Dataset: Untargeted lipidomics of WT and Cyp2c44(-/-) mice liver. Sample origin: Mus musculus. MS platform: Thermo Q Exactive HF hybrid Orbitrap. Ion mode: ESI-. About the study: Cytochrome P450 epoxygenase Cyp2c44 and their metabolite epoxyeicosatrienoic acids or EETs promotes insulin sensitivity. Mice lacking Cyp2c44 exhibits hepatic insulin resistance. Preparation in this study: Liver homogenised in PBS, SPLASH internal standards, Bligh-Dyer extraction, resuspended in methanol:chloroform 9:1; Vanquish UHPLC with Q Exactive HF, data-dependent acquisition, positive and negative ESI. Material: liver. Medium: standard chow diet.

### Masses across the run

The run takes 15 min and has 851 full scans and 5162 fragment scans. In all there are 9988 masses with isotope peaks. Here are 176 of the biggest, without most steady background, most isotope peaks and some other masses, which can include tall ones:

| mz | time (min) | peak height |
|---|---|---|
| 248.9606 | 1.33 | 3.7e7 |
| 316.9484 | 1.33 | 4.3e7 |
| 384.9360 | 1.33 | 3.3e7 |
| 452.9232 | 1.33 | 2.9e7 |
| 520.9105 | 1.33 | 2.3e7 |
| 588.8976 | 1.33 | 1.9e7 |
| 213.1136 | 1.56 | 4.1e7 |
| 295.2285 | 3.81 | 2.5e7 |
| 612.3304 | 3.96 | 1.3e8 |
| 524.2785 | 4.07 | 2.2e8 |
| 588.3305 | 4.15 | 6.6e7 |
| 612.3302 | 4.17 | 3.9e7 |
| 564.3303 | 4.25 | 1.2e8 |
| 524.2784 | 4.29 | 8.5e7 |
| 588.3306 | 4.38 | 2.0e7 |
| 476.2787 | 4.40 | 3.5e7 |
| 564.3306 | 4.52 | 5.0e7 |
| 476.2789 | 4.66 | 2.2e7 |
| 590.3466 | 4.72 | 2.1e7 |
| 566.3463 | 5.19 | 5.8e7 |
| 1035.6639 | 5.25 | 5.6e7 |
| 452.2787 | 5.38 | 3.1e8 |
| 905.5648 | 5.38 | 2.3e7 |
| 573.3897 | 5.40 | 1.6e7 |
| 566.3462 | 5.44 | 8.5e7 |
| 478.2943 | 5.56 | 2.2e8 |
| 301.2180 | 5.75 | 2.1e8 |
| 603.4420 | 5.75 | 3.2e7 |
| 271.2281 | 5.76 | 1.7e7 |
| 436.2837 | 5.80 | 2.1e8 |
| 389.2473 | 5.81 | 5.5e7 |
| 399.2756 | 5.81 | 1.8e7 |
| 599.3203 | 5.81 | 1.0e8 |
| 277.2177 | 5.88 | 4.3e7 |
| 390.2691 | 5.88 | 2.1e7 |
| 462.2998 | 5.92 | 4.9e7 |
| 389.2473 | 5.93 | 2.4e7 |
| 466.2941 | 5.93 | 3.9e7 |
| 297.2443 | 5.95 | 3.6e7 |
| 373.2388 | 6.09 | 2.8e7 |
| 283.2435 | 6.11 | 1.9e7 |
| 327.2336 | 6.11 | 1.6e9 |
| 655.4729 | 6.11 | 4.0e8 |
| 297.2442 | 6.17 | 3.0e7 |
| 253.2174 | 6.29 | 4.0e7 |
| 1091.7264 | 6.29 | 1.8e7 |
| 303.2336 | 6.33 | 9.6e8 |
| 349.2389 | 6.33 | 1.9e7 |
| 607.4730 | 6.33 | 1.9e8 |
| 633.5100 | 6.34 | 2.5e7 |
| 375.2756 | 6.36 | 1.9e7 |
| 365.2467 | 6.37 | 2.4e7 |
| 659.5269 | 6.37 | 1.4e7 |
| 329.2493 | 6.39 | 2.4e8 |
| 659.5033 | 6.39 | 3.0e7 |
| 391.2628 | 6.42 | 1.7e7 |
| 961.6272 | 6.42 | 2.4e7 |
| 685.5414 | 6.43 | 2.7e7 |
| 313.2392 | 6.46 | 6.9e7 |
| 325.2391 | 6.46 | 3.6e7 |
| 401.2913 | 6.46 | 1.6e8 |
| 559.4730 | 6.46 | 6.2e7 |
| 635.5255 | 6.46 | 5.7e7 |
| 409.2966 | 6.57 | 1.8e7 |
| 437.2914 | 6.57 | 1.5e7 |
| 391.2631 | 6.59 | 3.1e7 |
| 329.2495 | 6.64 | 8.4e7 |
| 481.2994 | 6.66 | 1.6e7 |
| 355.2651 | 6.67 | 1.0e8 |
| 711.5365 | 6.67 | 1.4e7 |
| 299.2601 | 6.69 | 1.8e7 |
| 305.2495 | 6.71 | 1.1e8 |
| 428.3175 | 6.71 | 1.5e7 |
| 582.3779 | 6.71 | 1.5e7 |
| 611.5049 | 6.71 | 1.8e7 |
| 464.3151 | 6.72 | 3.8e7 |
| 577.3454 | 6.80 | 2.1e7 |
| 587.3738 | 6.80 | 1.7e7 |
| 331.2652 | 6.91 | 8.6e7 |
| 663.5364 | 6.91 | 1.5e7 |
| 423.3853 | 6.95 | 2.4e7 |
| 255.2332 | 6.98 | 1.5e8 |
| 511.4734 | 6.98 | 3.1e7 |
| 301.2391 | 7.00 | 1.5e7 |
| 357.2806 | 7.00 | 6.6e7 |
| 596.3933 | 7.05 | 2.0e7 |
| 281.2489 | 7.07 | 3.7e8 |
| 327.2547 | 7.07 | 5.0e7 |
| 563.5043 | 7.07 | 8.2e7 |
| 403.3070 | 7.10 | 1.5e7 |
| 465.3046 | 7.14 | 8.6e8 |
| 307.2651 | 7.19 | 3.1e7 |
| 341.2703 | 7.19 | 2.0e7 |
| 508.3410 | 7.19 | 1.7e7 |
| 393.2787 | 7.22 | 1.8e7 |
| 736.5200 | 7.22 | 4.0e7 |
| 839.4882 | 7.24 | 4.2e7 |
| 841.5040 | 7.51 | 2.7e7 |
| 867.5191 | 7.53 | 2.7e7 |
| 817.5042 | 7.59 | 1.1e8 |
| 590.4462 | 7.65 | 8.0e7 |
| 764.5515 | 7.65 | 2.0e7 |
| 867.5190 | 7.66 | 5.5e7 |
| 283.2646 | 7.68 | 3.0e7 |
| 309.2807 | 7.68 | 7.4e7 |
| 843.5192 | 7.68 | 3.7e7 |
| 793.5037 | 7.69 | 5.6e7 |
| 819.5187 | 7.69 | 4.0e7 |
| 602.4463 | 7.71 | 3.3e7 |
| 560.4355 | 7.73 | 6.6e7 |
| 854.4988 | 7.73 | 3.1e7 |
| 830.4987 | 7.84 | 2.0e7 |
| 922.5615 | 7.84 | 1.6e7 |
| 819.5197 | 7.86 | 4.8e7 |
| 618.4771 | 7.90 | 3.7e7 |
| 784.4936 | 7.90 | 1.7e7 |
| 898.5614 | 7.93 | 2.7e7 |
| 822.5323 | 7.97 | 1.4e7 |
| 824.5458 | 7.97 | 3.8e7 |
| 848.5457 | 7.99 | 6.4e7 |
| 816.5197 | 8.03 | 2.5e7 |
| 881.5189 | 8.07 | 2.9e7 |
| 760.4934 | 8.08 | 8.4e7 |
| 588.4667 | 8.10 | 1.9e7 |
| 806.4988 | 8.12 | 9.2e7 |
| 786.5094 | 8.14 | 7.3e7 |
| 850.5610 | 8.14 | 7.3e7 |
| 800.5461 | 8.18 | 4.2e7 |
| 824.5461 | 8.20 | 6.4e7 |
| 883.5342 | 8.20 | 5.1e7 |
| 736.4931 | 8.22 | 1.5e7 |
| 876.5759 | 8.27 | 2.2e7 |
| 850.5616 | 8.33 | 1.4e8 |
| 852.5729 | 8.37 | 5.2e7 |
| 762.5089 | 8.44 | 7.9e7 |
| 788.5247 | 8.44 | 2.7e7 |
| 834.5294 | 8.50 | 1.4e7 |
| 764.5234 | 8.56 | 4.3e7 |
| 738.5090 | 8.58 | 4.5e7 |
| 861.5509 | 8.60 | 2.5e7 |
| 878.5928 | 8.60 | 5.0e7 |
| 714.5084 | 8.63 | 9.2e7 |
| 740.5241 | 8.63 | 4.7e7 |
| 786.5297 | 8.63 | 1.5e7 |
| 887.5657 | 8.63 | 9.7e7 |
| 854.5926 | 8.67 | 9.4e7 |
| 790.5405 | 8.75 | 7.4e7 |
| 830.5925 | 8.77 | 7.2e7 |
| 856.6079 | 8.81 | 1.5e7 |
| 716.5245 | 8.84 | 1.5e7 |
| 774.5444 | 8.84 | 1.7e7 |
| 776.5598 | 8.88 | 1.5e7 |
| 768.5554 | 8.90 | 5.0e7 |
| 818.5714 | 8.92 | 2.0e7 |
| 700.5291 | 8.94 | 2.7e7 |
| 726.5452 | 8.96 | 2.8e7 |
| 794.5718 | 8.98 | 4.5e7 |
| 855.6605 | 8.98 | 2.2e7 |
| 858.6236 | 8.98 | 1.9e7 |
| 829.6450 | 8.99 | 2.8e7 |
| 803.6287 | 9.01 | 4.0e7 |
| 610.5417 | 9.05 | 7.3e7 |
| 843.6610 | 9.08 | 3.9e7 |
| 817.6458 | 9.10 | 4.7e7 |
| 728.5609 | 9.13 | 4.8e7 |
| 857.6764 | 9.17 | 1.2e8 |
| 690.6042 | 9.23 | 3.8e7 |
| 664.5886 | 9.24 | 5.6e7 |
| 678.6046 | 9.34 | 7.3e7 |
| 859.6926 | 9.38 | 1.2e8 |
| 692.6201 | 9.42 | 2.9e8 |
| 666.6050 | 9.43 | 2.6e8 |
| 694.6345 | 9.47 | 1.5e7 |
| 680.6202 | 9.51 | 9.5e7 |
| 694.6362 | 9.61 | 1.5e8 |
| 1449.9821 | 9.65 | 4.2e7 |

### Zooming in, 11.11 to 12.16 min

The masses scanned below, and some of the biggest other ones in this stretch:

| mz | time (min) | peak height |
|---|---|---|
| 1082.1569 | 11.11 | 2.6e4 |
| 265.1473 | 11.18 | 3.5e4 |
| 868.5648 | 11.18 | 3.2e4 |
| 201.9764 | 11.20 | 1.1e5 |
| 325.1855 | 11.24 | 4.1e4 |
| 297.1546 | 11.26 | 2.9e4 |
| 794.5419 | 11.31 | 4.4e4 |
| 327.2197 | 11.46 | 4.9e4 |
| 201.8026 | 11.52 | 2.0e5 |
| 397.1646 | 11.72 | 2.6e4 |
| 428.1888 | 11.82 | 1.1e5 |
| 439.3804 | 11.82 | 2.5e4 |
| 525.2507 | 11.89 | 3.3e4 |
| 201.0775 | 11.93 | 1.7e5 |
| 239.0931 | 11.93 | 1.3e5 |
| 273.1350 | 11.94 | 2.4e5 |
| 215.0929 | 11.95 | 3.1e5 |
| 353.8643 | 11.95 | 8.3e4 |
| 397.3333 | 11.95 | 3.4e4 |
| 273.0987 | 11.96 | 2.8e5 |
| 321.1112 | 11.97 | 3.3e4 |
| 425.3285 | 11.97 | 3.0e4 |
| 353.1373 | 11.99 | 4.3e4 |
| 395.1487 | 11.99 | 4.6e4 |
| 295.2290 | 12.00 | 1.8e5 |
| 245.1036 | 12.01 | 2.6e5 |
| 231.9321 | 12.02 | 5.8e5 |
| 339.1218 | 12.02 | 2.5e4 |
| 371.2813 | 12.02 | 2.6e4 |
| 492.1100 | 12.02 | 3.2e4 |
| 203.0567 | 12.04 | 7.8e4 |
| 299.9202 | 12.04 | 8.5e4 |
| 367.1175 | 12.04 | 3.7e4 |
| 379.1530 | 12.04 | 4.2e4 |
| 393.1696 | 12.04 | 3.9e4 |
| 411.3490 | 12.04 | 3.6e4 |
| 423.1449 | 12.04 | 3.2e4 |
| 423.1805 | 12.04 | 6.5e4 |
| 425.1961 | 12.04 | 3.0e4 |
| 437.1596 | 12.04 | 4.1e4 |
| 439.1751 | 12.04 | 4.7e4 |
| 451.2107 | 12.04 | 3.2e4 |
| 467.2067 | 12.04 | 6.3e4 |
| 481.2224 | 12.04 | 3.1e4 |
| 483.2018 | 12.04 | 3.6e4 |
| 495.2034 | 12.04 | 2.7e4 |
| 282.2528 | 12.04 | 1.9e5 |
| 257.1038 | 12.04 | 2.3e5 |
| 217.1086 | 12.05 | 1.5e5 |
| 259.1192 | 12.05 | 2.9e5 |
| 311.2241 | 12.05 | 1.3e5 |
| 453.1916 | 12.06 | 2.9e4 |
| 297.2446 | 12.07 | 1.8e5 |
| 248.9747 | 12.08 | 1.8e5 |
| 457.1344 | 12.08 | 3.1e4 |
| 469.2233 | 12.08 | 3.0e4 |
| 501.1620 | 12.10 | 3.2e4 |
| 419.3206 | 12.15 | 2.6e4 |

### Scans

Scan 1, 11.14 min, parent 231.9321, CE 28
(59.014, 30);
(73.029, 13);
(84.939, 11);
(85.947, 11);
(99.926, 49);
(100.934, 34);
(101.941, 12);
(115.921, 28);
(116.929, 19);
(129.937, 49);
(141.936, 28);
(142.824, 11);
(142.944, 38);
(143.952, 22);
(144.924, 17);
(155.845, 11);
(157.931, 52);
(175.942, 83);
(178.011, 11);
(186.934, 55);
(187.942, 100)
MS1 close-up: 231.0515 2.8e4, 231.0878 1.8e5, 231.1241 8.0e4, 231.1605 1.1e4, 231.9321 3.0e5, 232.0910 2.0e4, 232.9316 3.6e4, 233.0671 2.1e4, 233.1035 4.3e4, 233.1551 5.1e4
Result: Likely inorganic or metal-containing ion. Estimated probability 0.80.

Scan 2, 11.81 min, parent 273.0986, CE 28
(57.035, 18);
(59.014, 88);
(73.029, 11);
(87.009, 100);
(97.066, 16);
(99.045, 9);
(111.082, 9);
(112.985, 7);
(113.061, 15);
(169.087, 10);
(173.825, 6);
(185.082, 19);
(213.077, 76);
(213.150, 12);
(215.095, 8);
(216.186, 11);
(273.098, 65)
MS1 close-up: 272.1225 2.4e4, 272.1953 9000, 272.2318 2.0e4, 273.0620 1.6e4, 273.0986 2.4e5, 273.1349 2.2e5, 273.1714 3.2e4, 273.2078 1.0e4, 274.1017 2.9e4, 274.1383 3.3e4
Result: The ion is C12H17O7-. Estimated probability 0.99.
Peak formulas, by exact mass:
- 57.035 C3H5O-
- 59.014 C2H3O2-
- 73.029 C3H5O2-
- 87.009 C3H3O3-
- 97.066 C6H9O-
- 99.045 C5H7O2-
- 111.082 C7H11O-
- 113.061 C6H9O2-
- 169.087 C9H13O3-
- 185.082 C9H13O4-
- 213.077 C10H13O5-
- 273.098 precursor

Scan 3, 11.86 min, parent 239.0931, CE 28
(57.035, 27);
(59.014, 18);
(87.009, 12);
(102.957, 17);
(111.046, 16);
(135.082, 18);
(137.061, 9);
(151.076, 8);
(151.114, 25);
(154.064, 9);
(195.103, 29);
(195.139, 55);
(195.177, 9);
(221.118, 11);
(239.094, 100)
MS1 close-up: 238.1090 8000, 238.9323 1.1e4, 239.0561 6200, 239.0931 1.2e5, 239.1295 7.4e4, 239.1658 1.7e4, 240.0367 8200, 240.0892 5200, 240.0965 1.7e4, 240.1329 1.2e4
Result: Likely formula C12H16O5 ([M-H]-, ion C12H15O5-). Estimated probability 0.78.
Peak formulas, by exact mass:
- 57.035 C3H5O-
- 59.014 C2H3O2-
- 87.009 C3H3O3-
- 111.046 C6H7O2-
- 135.082 C9H11O-
- 137.061 C8H9O2-
- 151.076 C9H11O2-
- 151.114 C10H15O-
- 154.064 C8H10O3-•
- 195.103 C11H15O3-
- 239.094 precursor
Chance of each structure for C12H16O5 [M-H]-:
- 0.30 CMPF, CCCc1oc(CCC(=O)O)c(C(=O)O)c1C
- 0.04 3,4-dimethyl-5-carboxyethyl-2-furanpropanoic acid, Cc1c(CCC(=O)O)oc(CCC(=O)O)c1C
- 0.66 not listed

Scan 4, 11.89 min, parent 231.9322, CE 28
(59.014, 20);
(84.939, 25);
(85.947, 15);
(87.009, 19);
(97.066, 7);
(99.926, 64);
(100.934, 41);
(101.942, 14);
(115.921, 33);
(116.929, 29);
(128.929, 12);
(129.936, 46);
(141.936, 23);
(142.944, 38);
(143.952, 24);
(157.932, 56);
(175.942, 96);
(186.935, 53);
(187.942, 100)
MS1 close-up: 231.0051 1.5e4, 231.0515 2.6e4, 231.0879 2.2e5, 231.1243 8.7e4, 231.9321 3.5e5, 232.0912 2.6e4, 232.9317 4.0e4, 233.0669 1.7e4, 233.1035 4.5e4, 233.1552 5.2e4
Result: Likely inorganic or metal-containing ion. Estimated probability 0.80.

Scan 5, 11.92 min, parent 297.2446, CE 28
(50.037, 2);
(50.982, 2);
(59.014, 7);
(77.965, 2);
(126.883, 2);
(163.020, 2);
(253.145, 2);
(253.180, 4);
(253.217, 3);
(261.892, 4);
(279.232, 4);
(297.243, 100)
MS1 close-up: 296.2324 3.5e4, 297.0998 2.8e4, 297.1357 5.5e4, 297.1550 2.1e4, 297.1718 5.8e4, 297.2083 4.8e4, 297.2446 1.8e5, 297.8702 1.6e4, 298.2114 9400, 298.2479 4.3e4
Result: The ion is C18H33O3-. The spectrum may be mixed.

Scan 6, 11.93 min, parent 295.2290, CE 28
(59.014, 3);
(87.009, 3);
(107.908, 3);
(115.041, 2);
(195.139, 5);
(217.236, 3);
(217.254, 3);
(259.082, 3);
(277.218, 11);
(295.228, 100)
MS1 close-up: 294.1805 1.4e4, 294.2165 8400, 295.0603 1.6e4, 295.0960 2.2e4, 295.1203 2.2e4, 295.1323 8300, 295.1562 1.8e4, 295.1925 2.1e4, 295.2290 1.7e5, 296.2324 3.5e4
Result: The ion is C18H31O3-. Estimated probability 0.97. Class: Fatty Acyls.
Peak formulas, by exact mass:
- 59.014 C2H3O2-
- 87.009 C3H3O3-
- 115.041 C5H7O3-
- 195.139 C12H19O2-
- 277.218 C18H29O2-
- 295.228 precursor

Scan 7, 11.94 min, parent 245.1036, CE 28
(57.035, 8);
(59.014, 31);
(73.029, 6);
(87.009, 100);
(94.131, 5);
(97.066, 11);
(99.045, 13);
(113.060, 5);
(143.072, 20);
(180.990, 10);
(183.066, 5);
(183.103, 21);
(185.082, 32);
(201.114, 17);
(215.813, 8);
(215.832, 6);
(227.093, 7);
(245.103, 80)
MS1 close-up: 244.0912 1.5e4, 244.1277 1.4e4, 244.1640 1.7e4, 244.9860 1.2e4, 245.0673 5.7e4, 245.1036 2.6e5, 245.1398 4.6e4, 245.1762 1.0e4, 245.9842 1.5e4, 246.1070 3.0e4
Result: The ion is C11H17O6-. Estimated probability 1.00.
Peak formulas, by exact mass:
- 57.035 C3H5O-
- 59.014 C2H3O2-
- 73.029 C3H5O2-
- 87.009 C3H3O3-
- 97.066 C6H9O-
- 99.045 C5H7O2-
- 113.060 C6H9O2-
- 143.072 C7H11O3-
- 183.066 C9H11O4-
- 183.103 C10H15O3-
- 185.082 C9H13O4-
- 201.114 C10H17O4-
- 227.093 C11H15O5-
- 245.103 precursor

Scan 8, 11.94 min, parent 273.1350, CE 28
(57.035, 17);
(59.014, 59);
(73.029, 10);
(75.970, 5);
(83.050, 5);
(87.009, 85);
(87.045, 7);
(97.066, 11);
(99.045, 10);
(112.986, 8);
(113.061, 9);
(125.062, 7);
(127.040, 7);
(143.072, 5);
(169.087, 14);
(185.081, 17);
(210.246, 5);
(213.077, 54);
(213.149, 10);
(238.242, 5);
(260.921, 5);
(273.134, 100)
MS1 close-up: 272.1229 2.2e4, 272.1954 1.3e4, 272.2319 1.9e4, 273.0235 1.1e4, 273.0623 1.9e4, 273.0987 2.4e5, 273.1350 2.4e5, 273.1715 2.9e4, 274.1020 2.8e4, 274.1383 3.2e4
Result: The ion is C13H21O6-. Estimated probability 1.00.
Peak formulas, by exact mass:
- 57.035 C3H5O-
- 59.014 C2H3O2-
- 83.050 C5H7O-
- 87.009 C3H3O3-
- 87.045 C4H7O2-
- 97.066 C6H9O-
- 99.045 C5H7O2-
- 113.061 C6H9O2-
- 125.062 C7H9O2-
- 127.040 C6H7O3-
- 143.072 C7H11O3-
- 169.087 C9H13O3-
- 185.081 C9H13O4-
- 213.077 C10H13O5-
- 273.134 precursor

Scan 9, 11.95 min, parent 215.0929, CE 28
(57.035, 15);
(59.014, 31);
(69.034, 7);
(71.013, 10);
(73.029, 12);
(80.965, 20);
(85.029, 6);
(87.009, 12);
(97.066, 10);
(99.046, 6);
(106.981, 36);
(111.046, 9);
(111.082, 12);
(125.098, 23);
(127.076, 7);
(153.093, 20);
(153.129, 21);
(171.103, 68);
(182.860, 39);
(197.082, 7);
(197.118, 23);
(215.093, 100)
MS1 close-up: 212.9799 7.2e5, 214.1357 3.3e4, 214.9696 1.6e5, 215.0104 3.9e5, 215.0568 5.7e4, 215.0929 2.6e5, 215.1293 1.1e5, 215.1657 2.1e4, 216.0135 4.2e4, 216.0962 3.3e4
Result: The ion is C10H15O5-. Estimated probability 1.00.
Peak formulas, by exact mass:
- 57.035 C3H5O-
- 59.014 C2H3O2-
- 73.029 C3H5O2-
- 85.029 C4H5O2-
- 87.009 C3H3O3-
- 97.066 C6H9O-
- 99.046 C5H7O2-
- 111.046 C6H7O2-
- 111.082 C7H11O-
- 125.098 C8H13O-
- 127.076 C7H11O2-
- 153.093 C9H13O2-
- 171.103 C9H15O3-
- 197.082 C10H13O4-
- 215.093 precursor

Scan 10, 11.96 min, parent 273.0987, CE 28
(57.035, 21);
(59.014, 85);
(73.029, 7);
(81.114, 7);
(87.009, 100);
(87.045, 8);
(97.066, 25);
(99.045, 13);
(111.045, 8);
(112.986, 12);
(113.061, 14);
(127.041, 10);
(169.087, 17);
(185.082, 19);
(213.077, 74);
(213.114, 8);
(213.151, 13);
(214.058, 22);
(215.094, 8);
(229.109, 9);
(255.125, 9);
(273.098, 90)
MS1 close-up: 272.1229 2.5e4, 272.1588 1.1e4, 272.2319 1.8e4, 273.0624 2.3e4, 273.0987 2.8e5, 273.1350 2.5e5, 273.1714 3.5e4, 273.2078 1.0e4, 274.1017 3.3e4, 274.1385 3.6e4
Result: The ion is C12H17O7-. Estimated probability 0.99.
Peak formulas, by exact mass:
- 57.035 C3H5O-
- 59.014 C2H3O2-
- 87.009 C3H3O3-
- 87.045 C4H7O2-
- 97.066 C6H9O-
- 99.045 C5H7O2-
- 111.045 C6H7O2-
- 113.061 C6H9O2-
- 127.041 C6H7O3-
- 169.087 C9H13O3-
- 185.082 C9H13O4-
- 213.077 C10H13O5-
- 215.094 C10H15O5-
- 229.109 C11H17O5-
- 273.098 precursor

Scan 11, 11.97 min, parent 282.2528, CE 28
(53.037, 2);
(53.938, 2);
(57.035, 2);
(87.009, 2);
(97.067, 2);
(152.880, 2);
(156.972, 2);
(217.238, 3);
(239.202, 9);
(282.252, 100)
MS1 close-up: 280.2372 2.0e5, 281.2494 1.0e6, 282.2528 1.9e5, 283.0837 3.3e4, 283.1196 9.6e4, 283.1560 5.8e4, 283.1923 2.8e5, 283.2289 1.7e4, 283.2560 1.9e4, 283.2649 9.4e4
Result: Low-mass fragments fit 57.035 C3H5O-.

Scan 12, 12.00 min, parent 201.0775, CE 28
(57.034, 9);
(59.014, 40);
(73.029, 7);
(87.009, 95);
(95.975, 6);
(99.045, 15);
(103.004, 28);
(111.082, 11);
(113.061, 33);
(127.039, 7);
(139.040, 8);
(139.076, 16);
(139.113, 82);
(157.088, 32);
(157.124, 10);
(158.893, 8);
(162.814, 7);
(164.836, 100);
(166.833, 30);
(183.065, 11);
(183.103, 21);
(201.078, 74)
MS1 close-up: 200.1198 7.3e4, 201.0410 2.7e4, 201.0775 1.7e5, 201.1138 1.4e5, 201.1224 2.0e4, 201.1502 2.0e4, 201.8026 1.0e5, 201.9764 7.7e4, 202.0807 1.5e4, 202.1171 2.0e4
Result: Best ion formula, uncertain: C9H13O5-. This scan alone may not settle the call. Estimated probability 0.83. The spectrum may be mixed.
Peak formulas, by exact mass:
- 57.034 C3H5O-
- 59.014 C2H3O2-
- 73.029 C3H5O2-
- 87.009 C3H3O3-
- 99.045 C5H7O2-
- 103.004 C3H3O4-
- 111.082 C7H11O-
- 113.061 C6H9O2-
- 127.039 C6H7O3-
- 139.040 C7H7O3-
- 139.076 C8H11O2-
- 157.088 C8H13O3-
- 201.078 precursor

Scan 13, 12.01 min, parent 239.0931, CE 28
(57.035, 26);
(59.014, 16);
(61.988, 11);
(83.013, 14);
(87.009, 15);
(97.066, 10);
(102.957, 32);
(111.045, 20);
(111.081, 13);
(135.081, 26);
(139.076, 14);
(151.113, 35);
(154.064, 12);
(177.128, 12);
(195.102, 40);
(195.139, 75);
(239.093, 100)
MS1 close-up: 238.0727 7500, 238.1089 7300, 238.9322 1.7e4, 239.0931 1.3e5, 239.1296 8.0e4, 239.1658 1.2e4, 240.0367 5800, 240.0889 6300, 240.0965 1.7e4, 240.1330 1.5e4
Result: Best ion formula, uncertain: C12H15O5-. Estimated probability 0.52.
Peak formulas, by exact mass:
- 57.035 C3H5O-
- 59.014 C2H3O2-
- 83.013 C4H3O2-
- 87.009 C3H3O3-
- 97.066 C6H9O-
- 111.045 C6H7O2-
- 111.081 C7H11O-
- 135.081 C9H11O-
- 139.076 C8H11O2-
- 151.113 C10H15O-
- 154.064 C8H10O3-•
- 195.102 C11H15O3-
- 239.093 precursor

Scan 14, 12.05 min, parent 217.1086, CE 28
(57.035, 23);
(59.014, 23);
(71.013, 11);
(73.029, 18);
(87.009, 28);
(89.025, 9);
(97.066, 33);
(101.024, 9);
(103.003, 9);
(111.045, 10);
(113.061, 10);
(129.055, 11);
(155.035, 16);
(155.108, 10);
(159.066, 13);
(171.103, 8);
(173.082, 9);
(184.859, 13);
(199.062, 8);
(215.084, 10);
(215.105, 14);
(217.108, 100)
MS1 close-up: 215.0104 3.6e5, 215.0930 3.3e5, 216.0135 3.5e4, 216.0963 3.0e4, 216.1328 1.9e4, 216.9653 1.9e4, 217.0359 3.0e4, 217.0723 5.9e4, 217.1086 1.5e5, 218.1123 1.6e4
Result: The ion is C10H17O5-. Estimated probability 0.99.
Peak formulas, by exact mass:
- 57.035 C3H5O-
- 59.014 C2H3O2-
- 71.013 C3H3O2-
- 87.009 C3H3O3-
- 89.025 C3H5O3-
- 97.066 C6H9O-
- 101.024 C4H5O3-
- 103.003 C3H3O4-
- 111.045 C6H7O2-
- 113.061 C6H9O2-
- 129.055 C6H9O3-
- 155.035 C7H7O4-
- 155.108 C9H15O2-
- 159.066 C7H11O4-
- 171.103 C9H15O3-
- 173.082 C8H13O4-
- 217.108 precursor

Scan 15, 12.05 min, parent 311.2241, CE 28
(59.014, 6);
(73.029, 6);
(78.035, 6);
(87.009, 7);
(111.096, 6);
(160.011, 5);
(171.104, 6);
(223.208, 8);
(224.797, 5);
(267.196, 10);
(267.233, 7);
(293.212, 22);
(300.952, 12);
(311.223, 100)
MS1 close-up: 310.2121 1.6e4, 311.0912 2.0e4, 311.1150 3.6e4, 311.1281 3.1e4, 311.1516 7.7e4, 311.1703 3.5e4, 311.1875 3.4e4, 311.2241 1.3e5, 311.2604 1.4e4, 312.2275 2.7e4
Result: Likely formula C18H32O4 ([M-H]-, ion C18H31O4-). Estimated probability 0.78. The spectrum may be mixed.
Peak formulas, by exact mass:
- 59.014 C2H3O2-
- 73.029 C3H5O2-
- 87.009 C3H3O3-
- 171.104 C9H15O3-
- 223.208 C15H27O-
- 267.196 C16H27O3-
- 267.233 C17H31O2-
- 293.212 C18H29O3-
- 311.223 precursor

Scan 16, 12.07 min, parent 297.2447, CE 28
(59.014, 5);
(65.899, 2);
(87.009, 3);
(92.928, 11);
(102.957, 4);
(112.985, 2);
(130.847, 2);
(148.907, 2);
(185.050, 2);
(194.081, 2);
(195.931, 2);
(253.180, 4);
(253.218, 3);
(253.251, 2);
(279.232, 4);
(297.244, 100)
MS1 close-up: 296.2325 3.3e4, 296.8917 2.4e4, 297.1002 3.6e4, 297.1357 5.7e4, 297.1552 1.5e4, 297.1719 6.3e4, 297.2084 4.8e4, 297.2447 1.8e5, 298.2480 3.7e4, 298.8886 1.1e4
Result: Best ion formula, uncertain: C18H33O3-. The spectrum may be mixed.

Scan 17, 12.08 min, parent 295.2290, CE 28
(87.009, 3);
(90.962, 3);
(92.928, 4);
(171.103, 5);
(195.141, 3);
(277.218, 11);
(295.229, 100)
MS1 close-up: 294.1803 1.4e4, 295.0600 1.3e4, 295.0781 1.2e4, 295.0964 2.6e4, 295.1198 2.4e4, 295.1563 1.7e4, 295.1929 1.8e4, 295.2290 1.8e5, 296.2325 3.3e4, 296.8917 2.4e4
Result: The ion is C18H31O3-. Estimated probability 1.00. Class: Fatty Acyls.
Peak formulas, by exact mass:
- 87.009 C3H3O3-
- 171.103 C9H15O3-
- 277.218 C18H29O2-
- 295.229 precursor

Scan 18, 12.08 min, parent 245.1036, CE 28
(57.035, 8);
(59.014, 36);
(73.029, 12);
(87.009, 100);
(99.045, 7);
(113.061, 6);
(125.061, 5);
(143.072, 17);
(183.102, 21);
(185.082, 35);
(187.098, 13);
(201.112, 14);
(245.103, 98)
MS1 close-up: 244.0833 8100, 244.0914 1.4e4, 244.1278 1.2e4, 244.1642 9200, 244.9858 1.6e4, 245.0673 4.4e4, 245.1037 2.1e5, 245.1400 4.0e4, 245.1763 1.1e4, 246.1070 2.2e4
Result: The ion is C11H17O6-. Estimated probability 1.00.
Peak formulas, by exact mass:
- 57.035 C3H5O-
- 59.014 C2H3O2-
- 73.029 C3H5O2-
- 87.009 C3H3O3-
- 99.045 C5H7O2-
- 113.061 C6H9O2-
- 125.061 C7H9O2-
- 143.072 C7H11O3-
- 183.102 C10H15O3-
- 185.082 C9H13O4-
- 187.098 C9H15O4-
- 245.103 precursor

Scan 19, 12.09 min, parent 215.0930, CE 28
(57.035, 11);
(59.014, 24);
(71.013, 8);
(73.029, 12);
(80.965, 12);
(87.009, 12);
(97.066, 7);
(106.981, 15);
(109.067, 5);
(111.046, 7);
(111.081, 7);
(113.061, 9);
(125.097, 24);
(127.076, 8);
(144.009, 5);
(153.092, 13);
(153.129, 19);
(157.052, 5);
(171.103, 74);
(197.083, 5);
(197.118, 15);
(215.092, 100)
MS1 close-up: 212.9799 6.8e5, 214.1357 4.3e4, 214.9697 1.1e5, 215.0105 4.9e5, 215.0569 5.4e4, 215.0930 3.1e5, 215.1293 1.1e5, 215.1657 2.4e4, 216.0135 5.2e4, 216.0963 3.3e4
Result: The ion is C10H15O5-. Estimated probability 1.00.
Peak formulas, by exact mass:
- 57.035 C3H5O-
- 59.014 C2H3O2-
- 71.013 C3H3O2-
- 73.029 C3H5O2-
- 87.009 C3H3O3-
- 97.066 C6H9O-
- 109.067 C7H9O-
- 111.046 C6H7O2-
- 111.081 C7H11O-
- 113.061 C6H9O2-
- 125.097 C8H13O-
- 127.076 C7H11O2-
- 153.092 C9H13O2-
- 171.103 C9H15O3-
- 197.083 C10H13O4-
- 215.092 precursor

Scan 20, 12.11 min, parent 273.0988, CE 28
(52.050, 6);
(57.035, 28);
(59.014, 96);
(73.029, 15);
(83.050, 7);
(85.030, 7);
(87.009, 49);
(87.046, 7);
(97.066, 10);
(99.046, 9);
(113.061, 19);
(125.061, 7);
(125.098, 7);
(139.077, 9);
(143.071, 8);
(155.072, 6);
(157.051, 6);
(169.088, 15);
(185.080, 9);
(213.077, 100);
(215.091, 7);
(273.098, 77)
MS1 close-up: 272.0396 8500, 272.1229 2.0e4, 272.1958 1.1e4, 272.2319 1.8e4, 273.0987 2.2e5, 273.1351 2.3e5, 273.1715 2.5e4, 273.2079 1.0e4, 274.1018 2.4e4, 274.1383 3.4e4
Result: The ion is C12H17O7-. Estimated probability 0.99.
Peak formulas, by exact mass:
- 57.035 C3H5O-
- 59.014 C2H3O2-
- 73.029 C3H5O2-
- 83.050 C5H7O-
- 85.030 C4H5O2-
- 87.009 C3H3O3-
- 87.046 C4H7O2-
- 97.066 C6H9O-
- 99.046 C5H7O2-
- 113.061 C6H9O2-
- 125.061 C7H9O2-
- 125.098 C8H13O-
- 139.077 C8H11O2-
- 143.071 C7H11O3-
- 155.072 C8H11O3-
- 157.051 C7H9O4-
- 169.088 C9H13O3-
- 213.077 C10H13O5-
- 273.098 precursor

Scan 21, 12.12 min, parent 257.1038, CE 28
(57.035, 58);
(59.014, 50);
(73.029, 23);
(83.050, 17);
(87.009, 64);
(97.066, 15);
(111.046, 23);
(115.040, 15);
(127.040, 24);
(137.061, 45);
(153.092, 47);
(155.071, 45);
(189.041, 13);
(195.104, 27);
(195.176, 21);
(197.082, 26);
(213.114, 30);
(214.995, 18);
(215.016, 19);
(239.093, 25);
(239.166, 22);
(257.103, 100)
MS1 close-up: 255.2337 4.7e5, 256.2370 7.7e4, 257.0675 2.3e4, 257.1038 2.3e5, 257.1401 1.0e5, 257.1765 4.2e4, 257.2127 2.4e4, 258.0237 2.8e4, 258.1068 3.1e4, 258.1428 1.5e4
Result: The ion is C12H17O6-. Estimated probability 0.99.
Peak formulas, by exact mass:
- 57.035 C3H5O-
- 59.014 C2H3O2-
- 73.029 C3H5O2-
- 83.050 C5H7O-
- 87.009 C3H3O3-
- 97.066 C6H9O-
- 111.046 C6H7O2-
- 115.040 C5H7O3-
- 127.040 C6H7O3-
- 137.061 C8H9O2-
- 153.092 C9H13O2-
- 155.071 C8H11O3-
- 189.041 C7H9O6-
- 195.104 C11H15O3-
- 197.082 C10H13O4-
- 213.114 C11H17O4-
- 239.093 C12H15O5-
- 257.103 precursor

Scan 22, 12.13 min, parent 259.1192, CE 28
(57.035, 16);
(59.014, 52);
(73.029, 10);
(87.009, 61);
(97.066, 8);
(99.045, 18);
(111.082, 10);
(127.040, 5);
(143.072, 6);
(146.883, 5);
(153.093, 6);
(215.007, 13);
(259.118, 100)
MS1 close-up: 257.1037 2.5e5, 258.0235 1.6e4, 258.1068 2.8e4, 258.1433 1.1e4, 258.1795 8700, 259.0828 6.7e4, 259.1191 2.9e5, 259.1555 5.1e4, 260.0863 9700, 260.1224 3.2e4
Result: The ion is C12H19O6-. Estimated probability 1.00.
Peak formulas, by exact mass:
- 57.035 C3H5O-
- 59.014 C2H3O2-
- 73.029 C3H5O2-
- 87.009 C3H3O3-
- 97.066 C6H9O-
- 99.045 C5H7O2-
- 111.082 C7H11O-
- 127.040 C6H7O3-
- 143.072 C7H11O3-
- 153.093 C9H13O2-
- 259.118 precursor

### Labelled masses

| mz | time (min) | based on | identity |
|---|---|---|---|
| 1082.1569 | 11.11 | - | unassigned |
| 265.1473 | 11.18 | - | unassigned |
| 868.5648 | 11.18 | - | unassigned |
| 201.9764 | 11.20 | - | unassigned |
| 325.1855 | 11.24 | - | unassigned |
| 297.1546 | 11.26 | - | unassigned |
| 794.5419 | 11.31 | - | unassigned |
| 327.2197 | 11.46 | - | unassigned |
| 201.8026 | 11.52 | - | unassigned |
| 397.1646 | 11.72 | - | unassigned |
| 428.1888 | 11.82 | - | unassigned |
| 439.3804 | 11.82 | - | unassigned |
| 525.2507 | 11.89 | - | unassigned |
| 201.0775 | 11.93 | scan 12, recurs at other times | tentatively C9H13O5- (the spectrum may be mixed) (perhaps background, or a peak's tail) |
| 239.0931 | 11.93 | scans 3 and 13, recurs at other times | probably C12H16O5 [M-H]- (perhaps background, or a peak's tail) |
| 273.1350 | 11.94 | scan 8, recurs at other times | C13H21O6- (perhaps background, or a peak's tail) |
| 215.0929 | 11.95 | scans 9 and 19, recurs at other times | C10H15O5- (perhaps background, or a peak's tail) |
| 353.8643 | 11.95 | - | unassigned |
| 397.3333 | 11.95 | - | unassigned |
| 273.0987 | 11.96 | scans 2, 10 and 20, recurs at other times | C12H17O7- (perhaps background, or a peak's tail) |
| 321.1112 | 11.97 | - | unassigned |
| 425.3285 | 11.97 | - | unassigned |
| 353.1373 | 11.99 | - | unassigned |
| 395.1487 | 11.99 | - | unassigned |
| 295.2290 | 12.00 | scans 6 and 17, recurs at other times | C18H31O3- (perhaps background, or a peak's tail) |
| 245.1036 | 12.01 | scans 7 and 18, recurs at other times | C11H17O6- (perhaps background, or a peak's tail) |
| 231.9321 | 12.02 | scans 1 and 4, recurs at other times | probably an inorganic or metal-containing ion (perhaps background, or a peak's tail) |
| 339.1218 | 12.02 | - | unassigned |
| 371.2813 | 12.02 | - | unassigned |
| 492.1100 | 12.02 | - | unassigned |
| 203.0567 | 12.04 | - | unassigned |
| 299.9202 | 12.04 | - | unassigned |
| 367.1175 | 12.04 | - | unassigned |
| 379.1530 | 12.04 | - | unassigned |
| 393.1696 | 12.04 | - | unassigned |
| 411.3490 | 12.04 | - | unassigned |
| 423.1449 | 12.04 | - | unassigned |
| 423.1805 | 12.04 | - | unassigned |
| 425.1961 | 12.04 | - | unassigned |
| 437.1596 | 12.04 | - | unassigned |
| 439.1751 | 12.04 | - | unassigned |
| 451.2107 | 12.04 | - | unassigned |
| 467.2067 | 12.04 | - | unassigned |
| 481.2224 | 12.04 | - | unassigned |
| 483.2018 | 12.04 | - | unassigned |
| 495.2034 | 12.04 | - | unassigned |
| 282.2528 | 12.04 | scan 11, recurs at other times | unassigned (perhaps background, or a peak's tail) |
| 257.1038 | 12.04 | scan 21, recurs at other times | C12H17O6- (perhaps background, or a peak's tail) |
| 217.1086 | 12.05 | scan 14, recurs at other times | C10H17O5- (perhaps background, or a peak's tail) |
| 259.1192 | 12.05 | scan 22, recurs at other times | C12H19O6- (perhaps background, or a peak's tail) |
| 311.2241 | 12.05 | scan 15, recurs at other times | probably C18H32O4 [M-H]- (the spectrum may be mixed) (perhaps background, or a peak's tail) |
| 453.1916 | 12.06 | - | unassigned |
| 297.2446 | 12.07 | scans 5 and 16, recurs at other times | probably C18H33O3- (the spectrum may be mixed) (perhaps background, or a peak's tail) |
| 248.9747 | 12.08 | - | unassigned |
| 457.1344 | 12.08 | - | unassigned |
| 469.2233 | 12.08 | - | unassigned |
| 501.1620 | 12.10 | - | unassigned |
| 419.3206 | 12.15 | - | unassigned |